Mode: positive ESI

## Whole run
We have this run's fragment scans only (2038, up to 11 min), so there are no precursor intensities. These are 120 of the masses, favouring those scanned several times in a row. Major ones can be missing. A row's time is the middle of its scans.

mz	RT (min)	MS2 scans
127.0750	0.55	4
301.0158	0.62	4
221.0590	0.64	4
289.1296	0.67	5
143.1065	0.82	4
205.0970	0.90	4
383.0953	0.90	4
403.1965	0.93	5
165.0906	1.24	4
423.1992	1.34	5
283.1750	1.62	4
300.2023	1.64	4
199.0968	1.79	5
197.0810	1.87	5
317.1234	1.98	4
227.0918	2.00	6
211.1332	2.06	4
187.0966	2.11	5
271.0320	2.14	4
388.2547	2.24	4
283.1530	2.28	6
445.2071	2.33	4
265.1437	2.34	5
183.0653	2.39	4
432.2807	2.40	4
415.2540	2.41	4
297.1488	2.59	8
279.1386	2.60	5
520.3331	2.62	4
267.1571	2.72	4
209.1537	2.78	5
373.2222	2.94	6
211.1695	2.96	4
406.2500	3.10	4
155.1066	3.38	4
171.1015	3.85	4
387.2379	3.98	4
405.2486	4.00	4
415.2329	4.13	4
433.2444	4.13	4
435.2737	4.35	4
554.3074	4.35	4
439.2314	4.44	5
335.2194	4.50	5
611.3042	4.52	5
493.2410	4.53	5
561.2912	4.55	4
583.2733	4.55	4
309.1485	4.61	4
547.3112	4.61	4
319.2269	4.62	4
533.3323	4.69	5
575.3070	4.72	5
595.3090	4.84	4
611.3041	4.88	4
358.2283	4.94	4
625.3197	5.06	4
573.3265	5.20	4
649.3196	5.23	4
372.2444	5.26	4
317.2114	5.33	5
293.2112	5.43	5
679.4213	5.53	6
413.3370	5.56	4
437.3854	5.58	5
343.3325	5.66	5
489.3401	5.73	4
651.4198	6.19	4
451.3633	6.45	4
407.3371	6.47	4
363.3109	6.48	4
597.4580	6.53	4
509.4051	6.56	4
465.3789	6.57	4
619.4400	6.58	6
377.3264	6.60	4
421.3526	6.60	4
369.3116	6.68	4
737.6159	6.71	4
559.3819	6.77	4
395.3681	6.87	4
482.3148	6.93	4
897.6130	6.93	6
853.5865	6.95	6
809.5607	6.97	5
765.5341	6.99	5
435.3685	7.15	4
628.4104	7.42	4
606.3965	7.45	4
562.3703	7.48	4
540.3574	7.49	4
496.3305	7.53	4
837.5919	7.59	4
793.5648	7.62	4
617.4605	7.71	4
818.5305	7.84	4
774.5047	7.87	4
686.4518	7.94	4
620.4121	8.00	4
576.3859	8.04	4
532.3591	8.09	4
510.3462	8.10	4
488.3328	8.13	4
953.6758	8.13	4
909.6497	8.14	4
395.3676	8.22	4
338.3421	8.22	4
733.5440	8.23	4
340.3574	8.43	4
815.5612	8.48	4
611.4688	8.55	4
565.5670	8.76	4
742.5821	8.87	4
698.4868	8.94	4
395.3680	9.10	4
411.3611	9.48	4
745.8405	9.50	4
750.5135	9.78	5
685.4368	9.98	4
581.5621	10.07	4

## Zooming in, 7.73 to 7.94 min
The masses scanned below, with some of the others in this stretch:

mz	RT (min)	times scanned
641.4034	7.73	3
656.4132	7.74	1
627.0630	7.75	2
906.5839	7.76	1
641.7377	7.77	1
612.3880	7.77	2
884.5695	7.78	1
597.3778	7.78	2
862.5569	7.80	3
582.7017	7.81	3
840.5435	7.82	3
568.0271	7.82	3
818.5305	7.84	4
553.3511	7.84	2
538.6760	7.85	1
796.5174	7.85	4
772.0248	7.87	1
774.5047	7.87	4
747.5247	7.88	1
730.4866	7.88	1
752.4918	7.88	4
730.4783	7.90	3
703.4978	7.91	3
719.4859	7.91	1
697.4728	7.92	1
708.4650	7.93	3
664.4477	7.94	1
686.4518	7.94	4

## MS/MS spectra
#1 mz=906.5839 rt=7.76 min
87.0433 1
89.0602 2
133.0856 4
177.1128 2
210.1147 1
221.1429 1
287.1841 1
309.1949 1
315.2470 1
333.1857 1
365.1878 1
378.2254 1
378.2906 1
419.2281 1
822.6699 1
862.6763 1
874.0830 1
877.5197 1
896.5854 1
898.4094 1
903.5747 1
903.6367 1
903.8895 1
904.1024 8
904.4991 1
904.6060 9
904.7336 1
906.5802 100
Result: By mass alone: 89.0602 C4H9O2+, 87.0433 C4H7O2+. Commonly read as 89.0602 (polyethylene glycol unit), though other structures fit. No confident formula. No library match.

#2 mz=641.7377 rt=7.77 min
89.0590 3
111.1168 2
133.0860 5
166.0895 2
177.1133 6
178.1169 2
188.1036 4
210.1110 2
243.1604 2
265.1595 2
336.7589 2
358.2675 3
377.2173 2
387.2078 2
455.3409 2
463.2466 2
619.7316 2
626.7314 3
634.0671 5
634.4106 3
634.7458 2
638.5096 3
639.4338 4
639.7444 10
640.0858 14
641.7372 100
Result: By mass alone: 133.0860 C6H13O3+, 111.1168 C8H15+, 89.0590 C4H9O2+. Commonly read as 133.0860 (polyethylene glycol unit), 89.0590 (polyethylene glycol unit), though other structures fit. No confident formula. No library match.

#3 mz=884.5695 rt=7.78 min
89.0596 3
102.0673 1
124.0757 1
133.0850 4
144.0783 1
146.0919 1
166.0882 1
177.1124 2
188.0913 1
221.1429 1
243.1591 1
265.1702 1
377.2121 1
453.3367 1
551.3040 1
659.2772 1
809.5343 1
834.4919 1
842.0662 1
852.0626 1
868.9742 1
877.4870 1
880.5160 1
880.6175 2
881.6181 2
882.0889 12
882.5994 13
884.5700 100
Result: By mass alone: 146.0919 C5H12N3O2+, 89.0596 C4H9O2+. Commonly read as 89.0596 (polyethylene glycol unit), though other structures fit. No confident formula. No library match.

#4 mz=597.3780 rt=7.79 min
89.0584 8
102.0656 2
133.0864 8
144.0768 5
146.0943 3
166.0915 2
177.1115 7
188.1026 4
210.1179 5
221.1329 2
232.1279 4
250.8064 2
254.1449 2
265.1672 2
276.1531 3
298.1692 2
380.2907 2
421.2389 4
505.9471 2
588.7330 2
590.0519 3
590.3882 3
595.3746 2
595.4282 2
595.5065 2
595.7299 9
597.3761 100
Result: By mass alone: 144.0768 C5H10N3O2+, 133.0864 C6H13O3+, 102.0656 C3H8N3O+. Commonly read as 133.0864 (polyethylene glycol unit), though other structures fit. No confident formula. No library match.

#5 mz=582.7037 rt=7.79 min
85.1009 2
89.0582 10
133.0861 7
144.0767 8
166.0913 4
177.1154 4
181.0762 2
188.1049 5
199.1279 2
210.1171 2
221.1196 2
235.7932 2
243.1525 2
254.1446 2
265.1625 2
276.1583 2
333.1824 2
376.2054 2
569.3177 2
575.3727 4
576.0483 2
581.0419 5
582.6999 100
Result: By mass alone: 144.0767 C5H10N3O2+, 133.0861 C6H13O3+, 85.1009 C6H13+. Commonly read as 133.0861 (polyethylene glycol unit), though other structures fit. No confident formula. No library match.

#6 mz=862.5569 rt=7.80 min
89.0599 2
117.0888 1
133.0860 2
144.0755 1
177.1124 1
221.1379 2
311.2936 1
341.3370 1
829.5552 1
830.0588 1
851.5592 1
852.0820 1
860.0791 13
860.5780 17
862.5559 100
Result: By mass alone: 133.0860 C6H13O3+, 89.0599 C4H9O2+. No confident formula. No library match.

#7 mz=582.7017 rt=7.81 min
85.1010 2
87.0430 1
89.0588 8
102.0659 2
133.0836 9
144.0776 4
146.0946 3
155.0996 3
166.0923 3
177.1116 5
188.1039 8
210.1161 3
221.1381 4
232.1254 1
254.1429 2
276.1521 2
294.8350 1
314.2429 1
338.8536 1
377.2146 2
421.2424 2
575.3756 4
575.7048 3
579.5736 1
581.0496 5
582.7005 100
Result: By mass alone: 102.0659 C3H8N3O+, 85.1010 C6H13+. No confident formula. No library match.

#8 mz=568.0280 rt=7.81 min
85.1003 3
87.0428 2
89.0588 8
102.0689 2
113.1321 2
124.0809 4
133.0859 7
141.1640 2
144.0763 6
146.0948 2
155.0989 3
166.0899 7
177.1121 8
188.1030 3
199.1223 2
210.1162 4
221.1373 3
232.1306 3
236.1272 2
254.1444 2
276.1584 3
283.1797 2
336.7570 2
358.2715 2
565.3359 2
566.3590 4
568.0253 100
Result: By mass alone: 144.0763 C5H10N3O2+, 141.1640 C10H21+, 133.0859 C6H13O3+, 113.1321 C8H17+. Commonly read as 133.0859 (polyethylene glycol unit), though other structures fit. No confident formula. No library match.

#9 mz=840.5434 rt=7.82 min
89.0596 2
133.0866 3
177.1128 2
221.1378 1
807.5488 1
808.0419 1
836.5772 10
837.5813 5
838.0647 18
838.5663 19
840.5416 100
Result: By mass alone: 133.0866 C6H13O3+, 89.0596 C4H9O2+. No confident formula. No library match.

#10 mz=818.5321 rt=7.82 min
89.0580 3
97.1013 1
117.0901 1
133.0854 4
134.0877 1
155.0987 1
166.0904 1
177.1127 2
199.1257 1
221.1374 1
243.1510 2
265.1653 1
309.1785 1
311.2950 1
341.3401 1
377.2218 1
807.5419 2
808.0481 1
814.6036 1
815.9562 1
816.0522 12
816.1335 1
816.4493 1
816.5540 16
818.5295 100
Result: Ion formula probably C46H77NO9P+. A better scan would help confirm this.

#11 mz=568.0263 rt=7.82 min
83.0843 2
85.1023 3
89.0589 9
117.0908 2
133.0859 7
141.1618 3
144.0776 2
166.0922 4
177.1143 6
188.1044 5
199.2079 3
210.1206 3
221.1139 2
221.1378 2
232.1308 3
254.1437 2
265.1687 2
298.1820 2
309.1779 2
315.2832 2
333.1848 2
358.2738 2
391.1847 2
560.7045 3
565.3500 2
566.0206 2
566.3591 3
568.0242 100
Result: By mass alone: 133.0859 C6H13O3+, 117.0908 C6H13O2+. Commonly read as 133.0859 (polyethylene glycol unit), though other structures fit. No confident formula. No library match.

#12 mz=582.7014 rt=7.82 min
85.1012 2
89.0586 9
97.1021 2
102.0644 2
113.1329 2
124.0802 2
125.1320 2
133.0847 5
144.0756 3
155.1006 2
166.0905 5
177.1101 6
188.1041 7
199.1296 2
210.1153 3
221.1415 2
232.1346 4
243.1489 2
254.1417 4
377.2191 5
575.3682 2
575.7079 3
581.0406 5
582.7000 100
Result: By mass alone: 125.1320 C9H17+, 113.1329 C8H17+, 85.1012 C6H13+. No confident formula. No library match.

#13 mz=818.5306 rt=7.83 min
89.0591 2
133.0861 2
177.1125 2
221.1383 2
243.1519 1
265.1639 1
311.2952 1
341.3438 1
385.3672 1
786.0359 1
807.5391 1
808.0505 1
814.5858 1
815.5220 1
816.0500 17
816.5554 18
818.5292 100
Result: Ion formula probably C46H77NO9P+. A better scan would help confirm this.

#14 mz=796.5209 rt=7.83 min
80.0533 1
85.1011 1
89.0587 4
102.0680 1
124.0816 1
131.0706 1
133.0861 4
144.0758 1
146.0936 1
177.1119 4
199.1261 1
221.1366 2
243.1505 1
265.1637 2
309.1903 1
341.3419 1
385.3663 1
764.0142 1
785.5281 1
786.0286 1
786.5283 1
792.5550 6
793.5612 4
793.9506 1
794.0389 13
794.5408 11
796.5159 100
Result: By mass alone: 133.0861 C6H13O3+, 131.0706 C6H11O3+, 85.1011 C6H13+. Commonly read as 133.0861 (polyethylene glycol unit), though other structures fit. No confident formula. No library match.

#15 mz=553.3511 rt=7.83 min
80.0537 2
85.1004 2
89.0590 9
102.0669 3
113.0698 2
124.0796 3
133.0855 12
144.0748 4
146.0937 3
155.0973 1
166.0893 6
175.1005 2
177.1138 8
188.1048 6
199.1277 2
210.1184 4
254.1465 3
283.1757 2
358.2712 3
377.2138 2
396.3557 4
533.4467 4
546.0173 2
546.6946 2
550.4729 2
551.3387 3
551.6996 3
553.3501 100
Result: Ion formula probably C32H50NaO6+. A better scan would help confirm this.

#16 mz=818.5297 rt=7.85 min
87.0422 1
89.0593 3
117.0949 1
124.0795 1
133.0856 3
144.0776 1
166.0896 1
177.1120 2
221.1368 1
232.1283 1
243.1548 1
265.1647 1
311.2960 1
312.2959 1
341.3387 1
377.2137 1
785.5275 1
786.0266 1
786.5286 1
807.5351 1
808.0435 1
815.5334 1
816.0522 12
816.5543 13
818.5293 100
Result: Ion formula probably C46H77NO9P+. A better scan would help confirm this.

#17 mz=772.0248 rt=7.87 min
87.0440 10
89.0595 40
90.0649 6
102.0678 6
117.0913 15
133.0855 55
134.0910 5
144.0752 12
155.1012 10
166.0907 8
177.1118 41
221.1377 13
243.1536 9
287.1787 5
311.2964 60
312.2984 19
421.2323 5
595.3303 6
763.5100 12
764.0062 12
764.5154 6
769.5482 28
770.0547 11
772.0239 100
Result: By mass alone: 117.0913 C6H13O2+, 89.0595 C4H9O2+, 87.0440 C4H7O2+. Commonly read as 89.0595 (polyethylene glycol unit), though other structures fit. No confident formula. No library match.

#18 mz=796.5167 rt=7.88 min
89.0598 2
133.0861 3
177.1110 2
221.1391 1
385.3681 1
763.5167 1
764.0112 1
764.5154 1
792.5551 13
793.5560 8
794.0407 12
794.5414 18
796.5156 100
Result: By mass alone: 133.0861 C6H13O3+, 89.0598 C4H9O2+. No confident formula. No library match.

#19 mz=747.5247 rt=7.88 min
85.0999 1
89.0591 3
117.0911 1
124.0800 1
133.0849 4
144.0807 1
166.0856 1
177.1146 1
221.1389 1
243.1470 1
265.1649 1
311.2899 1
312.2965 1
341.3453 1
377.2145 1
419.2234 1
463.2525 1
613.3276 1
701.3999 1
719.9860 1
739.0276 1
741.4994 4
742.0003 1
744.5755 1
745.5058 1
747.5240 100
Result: Ion formula probably C38H76NaO12+. A better scan would help confirm this.

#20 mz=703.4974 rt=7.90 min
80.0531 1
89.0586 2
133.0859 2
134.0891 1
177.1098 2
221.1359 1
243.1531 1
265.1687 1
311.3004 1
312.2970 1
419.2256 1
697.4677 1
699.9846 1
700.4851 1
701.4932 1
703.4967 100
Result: Ion formula probably C36H72NaO11+. A better scan would help confirm this.

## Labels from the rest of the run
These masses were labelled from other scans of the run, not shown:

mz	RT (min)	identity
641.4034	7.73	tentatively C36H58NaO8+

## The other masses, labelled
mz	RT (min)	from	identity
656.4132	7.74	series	likely a PEG-type polymer or detergent, one of a series 44.026 Da apart in neutral mass
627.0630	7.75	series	likely a PEG-type polymer or detergent, one of a series 44.026 Da apart in neutral mass
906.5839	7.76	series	likely a PEG-type polymer or detergent, one of a series 44.026 Da apart in neutral mass
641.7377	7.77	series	likely a PEG-type polymer or detergent, one of a series 44.026 Da apart in neutral mass
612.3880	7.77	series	likely a PEG-type polymer or detergent, one of a series 44.026 Da apart in neutral mass
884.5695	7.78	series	likely a PEG-type polymer or detergent, one of a series 44.026 Da apart in neutral mass
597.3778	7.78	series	likely a PEG-type polymer or detergent, one of a series 44.026 Da apart in neutral mass
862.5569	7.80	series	likely a PEG-type polymer or detergent, one of a series 44.026 Da apart in neutral mass
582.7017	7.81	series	likely a PEG-type polymer or detergent, one of a series 44.026 Da apart in neutral mass
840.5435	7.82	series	likely a PEG-type polymer or detergent, one of a series 44.026 Da apart in neutral mass
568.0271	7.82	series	likely a PEG-type polymer or detergent, one of a series 44.026 Da apart in neutral mass
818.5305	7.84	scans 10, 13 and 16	tentatively C46H77NO9P+, in a PEG-type series, so probably a contaminant
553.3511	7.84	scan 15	tentatively C32H50NaO6+, in a PEG-type series, so probably a contaminant
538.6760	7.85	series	likely a PEG-type polymer or detergent, one of a series 44.026 Da apart in neutral mass
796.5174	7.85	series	likely a PEG-type polymer or detergent, one of a series 44.026 Da apart in neutral mass
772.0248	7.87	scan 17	unknown
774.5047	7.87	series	likely a PEG-type polymer or detergent, one of a series 44.026 Da apart in neutral mass
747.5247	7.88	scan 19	tentatively C38H76NaO12+
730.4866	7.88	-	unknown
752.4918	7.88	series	likely a PEG-type polymer or detergent, one of a series 44.026 Da apart in neutral mass
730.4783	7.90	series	likely a PEG-type polymer or detergent, one of a series 44.026 Da apart in neutral mass
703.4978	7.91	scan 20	tentatively C36H72NaO11+
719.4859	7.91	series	likely a PEG-type polymer or detergent, one of a series 44.026 Da apart in neutral mass
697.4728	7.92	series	likely a PEG-type polymer or detergent, one of a series 44.026 Da apart in neutral mass
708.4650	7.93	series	likely a PEG-type polymer or detergent, one of a series 44.026 Da apart in neutral mass
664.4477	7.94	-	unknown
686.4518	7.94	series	likely a PEG-type polymer or detergent, one of a series 44.026 Da apart in neutral mass